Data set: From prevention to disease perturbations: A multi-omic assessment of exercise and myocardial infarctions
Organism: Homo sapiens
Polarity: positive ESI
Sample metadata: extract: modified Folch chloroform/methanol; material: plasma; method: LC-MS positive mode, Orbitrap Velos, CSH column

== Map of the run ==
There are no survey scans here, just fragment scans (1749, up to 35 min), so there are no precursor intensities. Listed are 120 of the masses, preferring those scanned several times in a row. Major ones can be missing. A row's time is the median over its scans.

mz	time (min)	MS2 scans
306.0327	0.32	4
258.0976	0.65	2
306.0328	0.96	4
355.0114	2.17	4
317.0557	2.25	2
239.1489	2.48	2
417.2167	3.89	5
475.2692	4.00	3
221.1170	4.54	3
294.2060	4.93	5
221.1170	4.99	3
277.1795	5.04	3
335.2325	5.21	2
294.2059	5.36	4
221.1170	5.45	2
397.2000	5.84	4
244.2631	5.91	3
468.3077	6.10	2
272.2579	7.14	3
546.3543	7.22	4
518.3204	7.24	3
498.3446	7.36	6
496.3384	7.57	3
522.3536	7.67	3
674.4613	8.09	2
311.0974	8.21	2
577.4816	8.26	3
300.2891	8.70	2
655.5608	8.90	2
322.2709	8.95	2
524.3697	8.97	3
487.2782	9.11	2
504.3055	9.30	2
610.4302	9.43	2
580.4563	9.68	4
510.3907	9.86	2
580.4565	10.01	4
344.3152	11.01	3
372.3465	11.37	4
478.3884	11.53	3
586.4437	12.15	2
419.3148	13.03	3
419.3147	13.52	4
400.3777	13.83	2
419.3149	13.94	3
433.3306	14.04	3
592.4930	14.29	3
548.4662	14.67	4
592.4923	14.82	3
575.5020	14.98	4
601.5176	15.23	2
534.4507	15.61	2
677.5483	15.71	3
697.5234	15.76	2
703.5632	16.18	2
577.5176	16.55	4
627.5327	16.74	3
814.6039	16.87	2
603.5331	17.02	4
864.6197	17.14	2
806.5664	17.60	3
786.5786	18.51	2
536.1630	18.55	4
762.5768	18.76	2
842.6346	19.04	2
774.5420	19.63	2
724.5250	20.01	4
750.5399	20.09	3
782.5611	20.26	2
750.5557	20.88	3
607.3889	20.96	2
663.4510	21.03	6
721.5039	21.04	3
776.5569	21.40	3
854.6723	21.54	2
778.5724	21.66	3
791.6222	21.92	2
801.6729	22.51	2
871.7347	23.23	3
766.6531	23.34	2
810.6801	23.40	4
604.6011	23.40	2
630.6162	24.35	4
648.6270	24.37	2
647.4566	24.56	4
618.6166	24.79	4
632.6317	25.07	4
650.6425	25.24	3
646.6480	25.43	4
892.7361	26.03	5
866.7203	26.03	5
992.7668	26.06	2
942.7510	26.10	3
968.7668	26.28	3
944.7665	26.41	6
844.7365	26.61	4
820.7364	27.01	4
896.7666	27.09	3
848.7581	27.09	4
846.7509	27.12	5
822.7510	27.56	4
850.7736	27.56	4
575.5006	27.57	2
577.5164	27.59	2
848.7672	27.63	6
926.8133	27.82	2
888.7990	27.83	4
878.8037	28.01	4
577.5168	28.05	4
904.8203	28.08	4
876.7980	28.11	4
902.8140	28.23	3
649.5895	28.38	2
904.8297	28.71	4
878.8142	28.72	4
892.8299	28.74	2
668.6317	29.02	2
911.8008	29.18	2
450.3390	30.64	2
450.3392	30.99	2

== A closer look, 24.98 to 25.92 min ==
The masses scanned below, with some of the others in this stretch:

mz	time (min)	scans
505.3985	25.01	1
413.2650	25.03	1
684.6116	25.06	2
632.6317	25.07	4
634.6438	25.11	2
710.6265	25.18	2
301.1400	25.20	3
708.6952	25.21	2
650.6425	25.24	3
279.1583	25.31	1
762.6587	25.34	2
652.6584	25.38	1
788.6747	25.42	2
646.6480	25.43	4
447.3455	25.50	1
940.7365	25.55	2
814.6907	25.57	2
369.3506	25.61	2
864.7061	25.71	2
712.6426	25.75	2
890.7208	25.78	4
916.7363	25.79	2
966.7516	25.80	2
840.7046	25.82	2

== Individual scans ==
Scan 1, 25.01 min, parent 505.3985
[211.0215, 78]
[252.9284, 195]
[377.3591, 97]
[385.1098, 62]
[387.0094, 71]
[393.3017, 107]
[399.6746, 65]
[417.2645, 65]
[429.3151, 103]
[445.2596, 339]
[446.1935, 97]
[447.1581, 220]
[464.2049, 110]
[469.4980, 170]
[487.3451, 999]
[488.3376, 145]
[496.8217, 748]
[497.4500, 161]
Tentative composition C30H53N2O4+. This scan alone may not settle the call. Some main peaks are unassigned, so the spectrum may be mixed.

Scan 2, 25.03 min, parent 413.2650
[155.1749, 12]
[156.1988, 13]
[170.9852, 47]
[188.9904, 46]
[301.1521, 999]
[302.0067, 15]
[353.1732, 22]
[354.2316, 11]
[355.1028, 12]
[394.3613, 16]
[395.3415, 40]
Tentative composition C24H38NaO4+. This ion alone may not settle the call.

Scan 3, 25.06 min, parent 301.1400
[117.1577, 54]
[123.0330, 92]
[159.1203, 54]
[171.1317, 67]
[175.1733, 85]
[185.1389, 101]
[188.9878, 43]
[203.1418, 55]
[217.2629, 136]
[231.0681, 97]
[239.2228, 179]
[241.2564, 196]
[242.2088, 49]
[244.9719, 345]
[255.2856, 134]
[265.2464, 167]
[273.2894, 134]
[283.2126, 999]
Tentative composition C16H22NaO4+.

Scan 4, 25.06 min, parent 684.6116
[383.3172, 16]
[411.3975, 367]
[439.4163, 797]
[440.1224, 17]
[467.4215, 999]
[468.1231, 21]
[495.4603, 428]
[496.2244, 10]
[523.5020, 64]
Composition C41H82NO6+; not identified further. This scan alone may not settle the call.

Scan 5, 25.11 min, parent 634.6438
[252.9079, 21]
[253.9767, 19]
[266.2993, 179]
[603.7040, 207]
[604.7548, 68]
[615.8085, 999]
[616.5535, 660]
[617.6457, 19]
Reads as inorganic or metal-containing ion. (p = 0.65)

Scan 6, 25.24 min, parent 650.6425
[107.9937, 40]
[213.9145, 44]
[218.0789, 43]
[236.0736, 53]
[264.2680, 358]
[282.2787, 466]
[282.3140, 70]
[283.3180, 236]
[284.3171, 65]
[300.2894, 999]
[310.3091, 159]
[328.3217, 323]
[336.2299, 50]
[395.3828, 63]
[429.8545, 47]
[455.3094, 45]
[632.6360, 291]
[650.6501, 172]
Assigned product ions: 300.2894 C18H38NO2+, 282.2787 C18H36NO+. ceramide; Cer 18:1;O2/24:0; C42H83NO3; [M+H]+.

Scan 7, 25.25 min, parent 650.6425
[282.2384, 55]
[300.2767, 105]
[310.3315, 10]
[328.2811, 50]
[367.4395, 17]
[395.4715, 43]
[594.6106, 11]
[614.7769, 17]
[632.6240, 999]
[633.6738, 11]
Tentative composition C42H84NO3+.

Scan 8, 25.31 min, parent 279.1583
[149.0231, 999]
C16H23O4+; most likely C16H22O4 as [M+H]+. No structure assigned. (p = 0.86). Likely class: Benzene and substituted derivatives. This scan alone may not settle the call.
Ranked candidates for C16H22O4 [M+H]+:
Dibutyl phthalate, CCCCOC(=O)c1ccccc1C(=O)OCCCC 0.29
Diisobutyl phthalate, CC(C)COC(=O)c1ccccc1C(=O)OCC(C)C 0.04
Octyl hydrogen phthalate, CCCCCCCCOC(=O)c1ccccc1C(=O)O 0.04
something else 0.63

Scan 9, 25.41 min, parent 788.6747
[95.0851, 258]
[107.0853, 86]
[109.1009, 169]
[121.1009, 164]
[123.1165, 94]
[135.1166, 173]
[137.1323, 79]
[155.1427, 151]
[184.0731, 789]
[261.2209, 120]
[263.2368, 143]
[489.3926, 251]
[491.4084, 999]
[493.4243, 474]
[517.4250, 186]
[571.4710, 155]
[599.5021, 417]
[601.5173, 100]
Level 3: TG 46:4 | C49H86O6 | [M+NH4]+.

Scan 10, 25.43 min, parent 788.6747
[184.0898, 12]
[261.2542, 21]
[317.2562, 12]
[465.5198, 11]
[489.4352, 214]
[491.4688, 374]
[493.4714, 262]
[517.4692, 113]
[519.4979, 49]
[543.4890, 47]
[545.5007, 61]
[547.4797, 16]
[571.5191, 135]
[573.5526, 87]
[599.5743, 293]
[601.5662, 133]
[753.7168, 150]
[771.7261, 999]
Tentative composition C49H90NO6+.

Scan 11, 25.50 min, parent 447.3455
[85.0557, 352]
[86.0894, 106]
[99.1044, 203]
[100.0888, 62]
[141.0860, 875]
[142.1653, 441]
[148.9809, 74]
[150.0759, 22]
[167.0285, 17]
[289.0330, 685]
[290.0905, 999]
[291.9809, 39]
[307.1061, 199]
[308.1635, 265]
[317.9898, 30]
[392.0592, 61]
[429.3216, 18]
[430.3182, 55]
Tentative composition C28H47O4+. This scan alone may not settle the call. Some main peaks are unassigned, so the spectrum may be mixed.

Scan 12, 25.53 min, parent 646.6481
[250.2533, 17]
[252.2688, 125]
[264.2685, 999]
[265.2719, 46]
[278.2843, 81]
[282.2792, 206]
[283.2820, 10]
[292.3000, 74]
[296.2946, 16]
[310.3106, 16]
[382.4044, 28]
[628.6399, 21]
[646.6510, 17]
Peaks explained: 282.2792 C18H36NO+, 264.2685 C18H34N+. [M+H-H2O]+ of Cer 18:1;O2/25:0, C43H85NO3 (rule-based lipid annotation).

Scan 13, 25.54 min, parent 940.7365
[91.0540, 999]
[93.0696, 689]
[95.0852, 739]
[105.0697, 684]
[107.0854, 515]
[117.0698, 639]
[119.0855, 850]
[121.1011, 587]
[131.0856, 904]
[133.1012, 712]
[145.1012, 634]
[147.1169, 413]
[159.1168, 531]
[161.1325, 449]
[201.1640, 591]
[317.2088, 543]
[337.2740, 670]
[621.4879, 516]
C61H98NO6+; most likely C61H94O6 as [M+NH4]+. No structure assigned. (p = 0.99) Likely class: Glycerolipids.

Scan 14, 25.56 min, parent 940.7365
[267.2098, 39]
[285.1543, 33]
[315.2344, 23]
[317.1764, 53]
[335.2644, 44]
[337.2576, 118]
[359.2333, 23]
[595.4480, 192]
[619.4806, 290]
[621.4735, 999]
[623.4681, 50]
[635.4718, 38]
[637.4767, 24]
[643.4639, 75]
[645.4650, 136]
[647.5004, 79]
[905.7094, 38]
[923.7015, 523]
Assigned product ions: 647.5004 C43H67O4+, 623.4681 C40H63O5+, 337.2576 C17H37O6+. Tentative composition C61H98NO6+. (p = 0.84) Likely class: Glycerolipids.

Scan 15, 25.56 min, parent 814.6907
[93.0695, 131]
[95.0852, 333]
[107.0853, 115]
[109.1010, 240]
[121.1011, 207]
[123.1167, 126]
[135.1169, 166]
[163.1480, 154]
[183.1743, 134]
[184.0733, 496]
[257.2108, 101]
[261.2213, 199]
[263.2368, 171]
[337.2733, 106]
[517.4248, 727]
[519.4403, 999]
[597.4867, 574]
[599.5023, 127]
triacylglycerol; TG 48:5; C51H88O6; [M+NH4]+. Sum composition; the individual chains are not resolved.

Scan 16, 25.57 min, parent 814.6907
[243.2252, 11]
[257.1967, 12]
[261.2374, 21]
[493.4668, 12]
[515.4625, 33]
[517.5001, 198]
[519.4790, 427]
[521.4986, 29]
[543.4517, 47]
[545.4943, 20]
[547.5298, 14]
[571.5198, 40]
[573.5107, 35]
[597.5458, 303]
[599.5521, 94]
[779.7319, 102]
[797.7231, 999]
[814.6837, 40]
Composition C51H92NO6+; not identified further. This scan alone may not settle the call. Some main peaks are unassigned, so the spectrum may be mixed.

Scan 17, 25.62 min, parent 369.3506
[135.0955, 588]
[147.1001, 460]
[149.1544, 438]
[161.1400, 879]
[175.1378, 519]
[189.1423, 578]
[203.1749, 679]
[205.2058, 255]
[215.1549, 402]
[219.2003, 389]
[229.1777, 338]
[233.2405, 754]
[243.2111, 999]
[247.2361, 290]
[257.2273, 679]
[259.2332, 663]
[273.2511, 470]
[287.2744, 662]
Tentative composition C27H45+. Some main peaks are unassigned, so the spectrum may be mixed.

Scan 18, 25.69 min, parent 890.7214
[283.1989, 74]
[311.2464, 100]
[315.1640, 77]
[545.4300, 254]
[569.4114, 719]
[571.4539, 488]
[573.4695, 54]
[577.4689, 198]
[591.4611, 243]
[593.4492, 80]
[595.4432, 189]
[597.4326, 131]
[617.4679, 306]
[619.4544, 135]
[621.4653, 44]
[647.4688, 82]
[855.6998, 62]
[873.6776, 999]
Tentative composition C57H96NO6+.

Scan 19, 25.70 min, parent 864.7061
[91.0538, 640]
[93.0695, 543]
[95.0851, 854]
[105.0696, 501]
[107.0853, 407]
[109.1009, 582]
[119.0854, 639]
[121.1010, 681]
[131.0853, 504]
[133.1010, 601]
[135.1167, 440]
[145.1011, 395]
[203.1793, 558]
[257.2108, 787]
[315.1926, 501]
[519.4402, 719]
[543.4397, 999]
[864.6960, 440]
C55H94NO6+; most likely C55H90O6 as [M+NH4]+. No structure assigned. (p = 0.97) Likely class: Glycerolipids.

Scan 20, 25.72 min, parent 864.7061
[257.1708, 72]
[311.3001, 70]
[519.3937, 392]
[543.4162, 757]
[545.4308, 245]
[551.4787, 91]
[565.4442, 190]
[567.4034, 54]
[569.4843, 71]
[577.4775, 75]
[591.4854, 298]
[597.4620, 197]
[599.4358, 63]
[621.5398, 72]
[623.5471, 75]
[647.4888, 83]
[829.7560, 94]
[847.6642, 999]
Tentative composition C55H94NO6+.

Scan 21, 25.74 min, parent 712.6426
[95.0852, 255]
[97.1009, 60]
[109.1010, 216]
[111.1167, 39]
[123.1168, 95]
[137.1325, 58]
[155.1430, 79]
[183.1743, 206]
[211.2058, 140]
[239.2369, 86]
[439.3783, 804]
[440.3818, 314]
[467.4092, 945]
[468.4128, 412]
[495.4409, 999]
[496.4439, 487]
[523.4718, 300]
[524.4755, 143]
Lipid: TG 40:0 (C43H82O6, [M+NH4]+). Only the total of carbons and double bonds is known.

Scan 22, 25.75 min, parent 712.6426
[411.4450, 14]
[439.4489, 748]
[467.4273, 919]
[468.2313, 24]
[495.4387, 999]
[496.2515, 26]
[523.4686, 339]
Tentative composition C43H86NO6+.

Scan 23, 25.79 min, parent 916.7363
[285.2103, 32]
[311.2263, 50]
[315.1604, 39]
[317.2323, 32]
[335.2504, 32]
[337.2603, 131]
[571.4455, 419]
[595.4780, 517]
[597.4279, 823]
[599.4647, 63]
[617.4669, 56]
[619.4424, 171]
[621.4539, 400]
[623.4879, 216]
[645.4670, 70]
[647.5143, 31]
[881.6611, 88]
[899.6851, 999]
Tentative composition C59H98NO6+. Some main peaks are unassigned, so the spectrum may be mixed.

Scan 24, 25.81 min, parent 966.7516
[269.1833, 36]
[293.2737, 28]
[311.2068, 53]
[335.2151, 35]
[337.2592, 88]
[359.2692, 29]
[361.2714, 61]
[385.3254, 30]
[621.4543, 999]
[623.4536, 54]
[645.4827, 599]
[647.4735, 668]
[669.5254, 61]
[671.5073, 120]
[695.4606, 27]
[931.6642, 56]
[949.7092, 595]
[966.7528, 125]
Tentative composition C63H100NO6+.

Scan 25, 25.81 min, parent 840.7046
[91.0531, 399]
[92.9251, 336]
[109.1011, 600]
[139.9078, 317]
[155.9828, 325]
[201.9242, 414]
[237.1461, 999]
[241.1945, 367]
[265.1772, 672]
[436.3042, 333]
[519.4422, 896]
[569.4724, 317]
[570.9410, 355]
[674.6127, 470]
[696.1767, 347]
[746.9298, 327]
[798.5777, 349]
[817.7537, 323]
Fragments: 436.3042 C25H42NO5+, 241.1945 C18H25+, 109.1011 C8H13+. Composition C53H94NO6+; not identified further.

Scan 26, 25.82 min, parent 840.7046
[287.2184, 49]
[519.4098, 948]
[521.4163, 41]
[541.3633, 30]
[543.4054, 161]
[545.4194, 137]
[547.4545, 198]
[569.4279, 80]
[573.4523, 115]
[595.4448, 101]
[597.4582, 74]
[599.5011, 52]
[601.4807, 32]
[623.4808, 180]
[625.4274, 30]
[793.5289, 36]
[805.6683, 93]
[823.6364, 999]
Composition C53H94NO6+; not identified further. This scan alone may not settle the call. Some main peaks are unassigned, so the spectrum may be mixed.

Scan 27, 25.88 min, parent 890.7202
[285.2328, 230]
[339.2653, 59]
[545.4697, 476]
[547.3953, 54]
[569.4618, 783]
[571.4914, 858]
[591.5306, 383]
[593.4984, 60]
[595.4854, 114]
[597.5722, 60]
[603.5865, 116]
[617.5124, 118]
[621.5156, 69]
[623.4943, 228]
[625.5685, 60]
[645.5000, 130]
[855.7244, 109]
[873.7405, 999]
Composition C57H96NO6+; not identified further.

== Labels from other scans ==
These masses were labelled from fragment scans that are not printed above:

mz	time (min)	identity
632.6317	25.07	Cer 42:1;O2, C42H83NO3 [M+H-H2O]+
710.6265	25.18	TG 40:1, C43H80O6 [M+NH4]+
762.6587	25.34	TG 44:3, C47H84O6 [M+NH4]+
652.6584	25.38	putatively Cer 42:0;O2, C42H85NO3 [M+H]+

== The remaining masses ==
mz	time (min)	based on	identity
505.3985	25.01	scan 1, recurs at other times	tentatively C30H53N2O4+ (the spectrum may be mixed) (perhaps background, or a peak's tail)
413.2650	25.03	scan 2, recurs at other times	tentatively C24H38NaO4+ (perhaps background, or a peak's tail)
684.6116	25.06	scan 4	probably C41H82NO6+
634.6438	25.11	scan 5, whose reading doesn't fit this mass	no label
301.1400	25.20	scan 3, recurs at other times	tentatively C16H22NaO4+ (perhaps background, or a peak's tail)
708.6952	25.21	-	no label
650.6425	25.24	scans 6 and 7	Cer 18:1;O2/24:0, C42H83NO3 [M+H]+
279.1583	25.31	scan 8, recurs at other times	probably C16H22O4 [M+H]+ (perhaps background, or a peak's tail)
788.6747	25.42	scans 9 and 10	TG 46:4, C49H86O6 [M+NH4]+
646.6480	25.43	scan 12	Cer 18:1;O2/25:0, C43H85NO3 [M+H-H2O]+
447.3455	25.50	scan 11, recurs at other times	tentatively C28H47O4+ (the spectrum may be mixed) (perhaps background, or a peak's tail)
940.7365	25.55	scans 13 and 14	probably C61H94O6 [M+NH4]+
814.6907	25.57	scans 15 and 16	TG 48:5, C51H88O6 [M+NH4]+
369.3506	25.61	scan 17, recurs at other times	tentatively C27H45+ (the spectrum may be mixed) (perhaps background, or a peak's tail)
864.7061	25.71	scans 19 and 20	probably C55H90O6 [M+NH4]+
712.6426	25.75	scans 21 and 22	TG 40:0, C43H82O6 [M+NH4]+
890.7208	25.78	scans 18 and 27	tentatively C57H96NO6+
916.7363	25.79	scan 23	tentatively C59H98NO6+ (the spectrum may be mixed)
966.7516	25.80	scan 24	tentatively C63H100NO6+
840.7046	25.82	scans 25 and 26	probably C53H94NO6+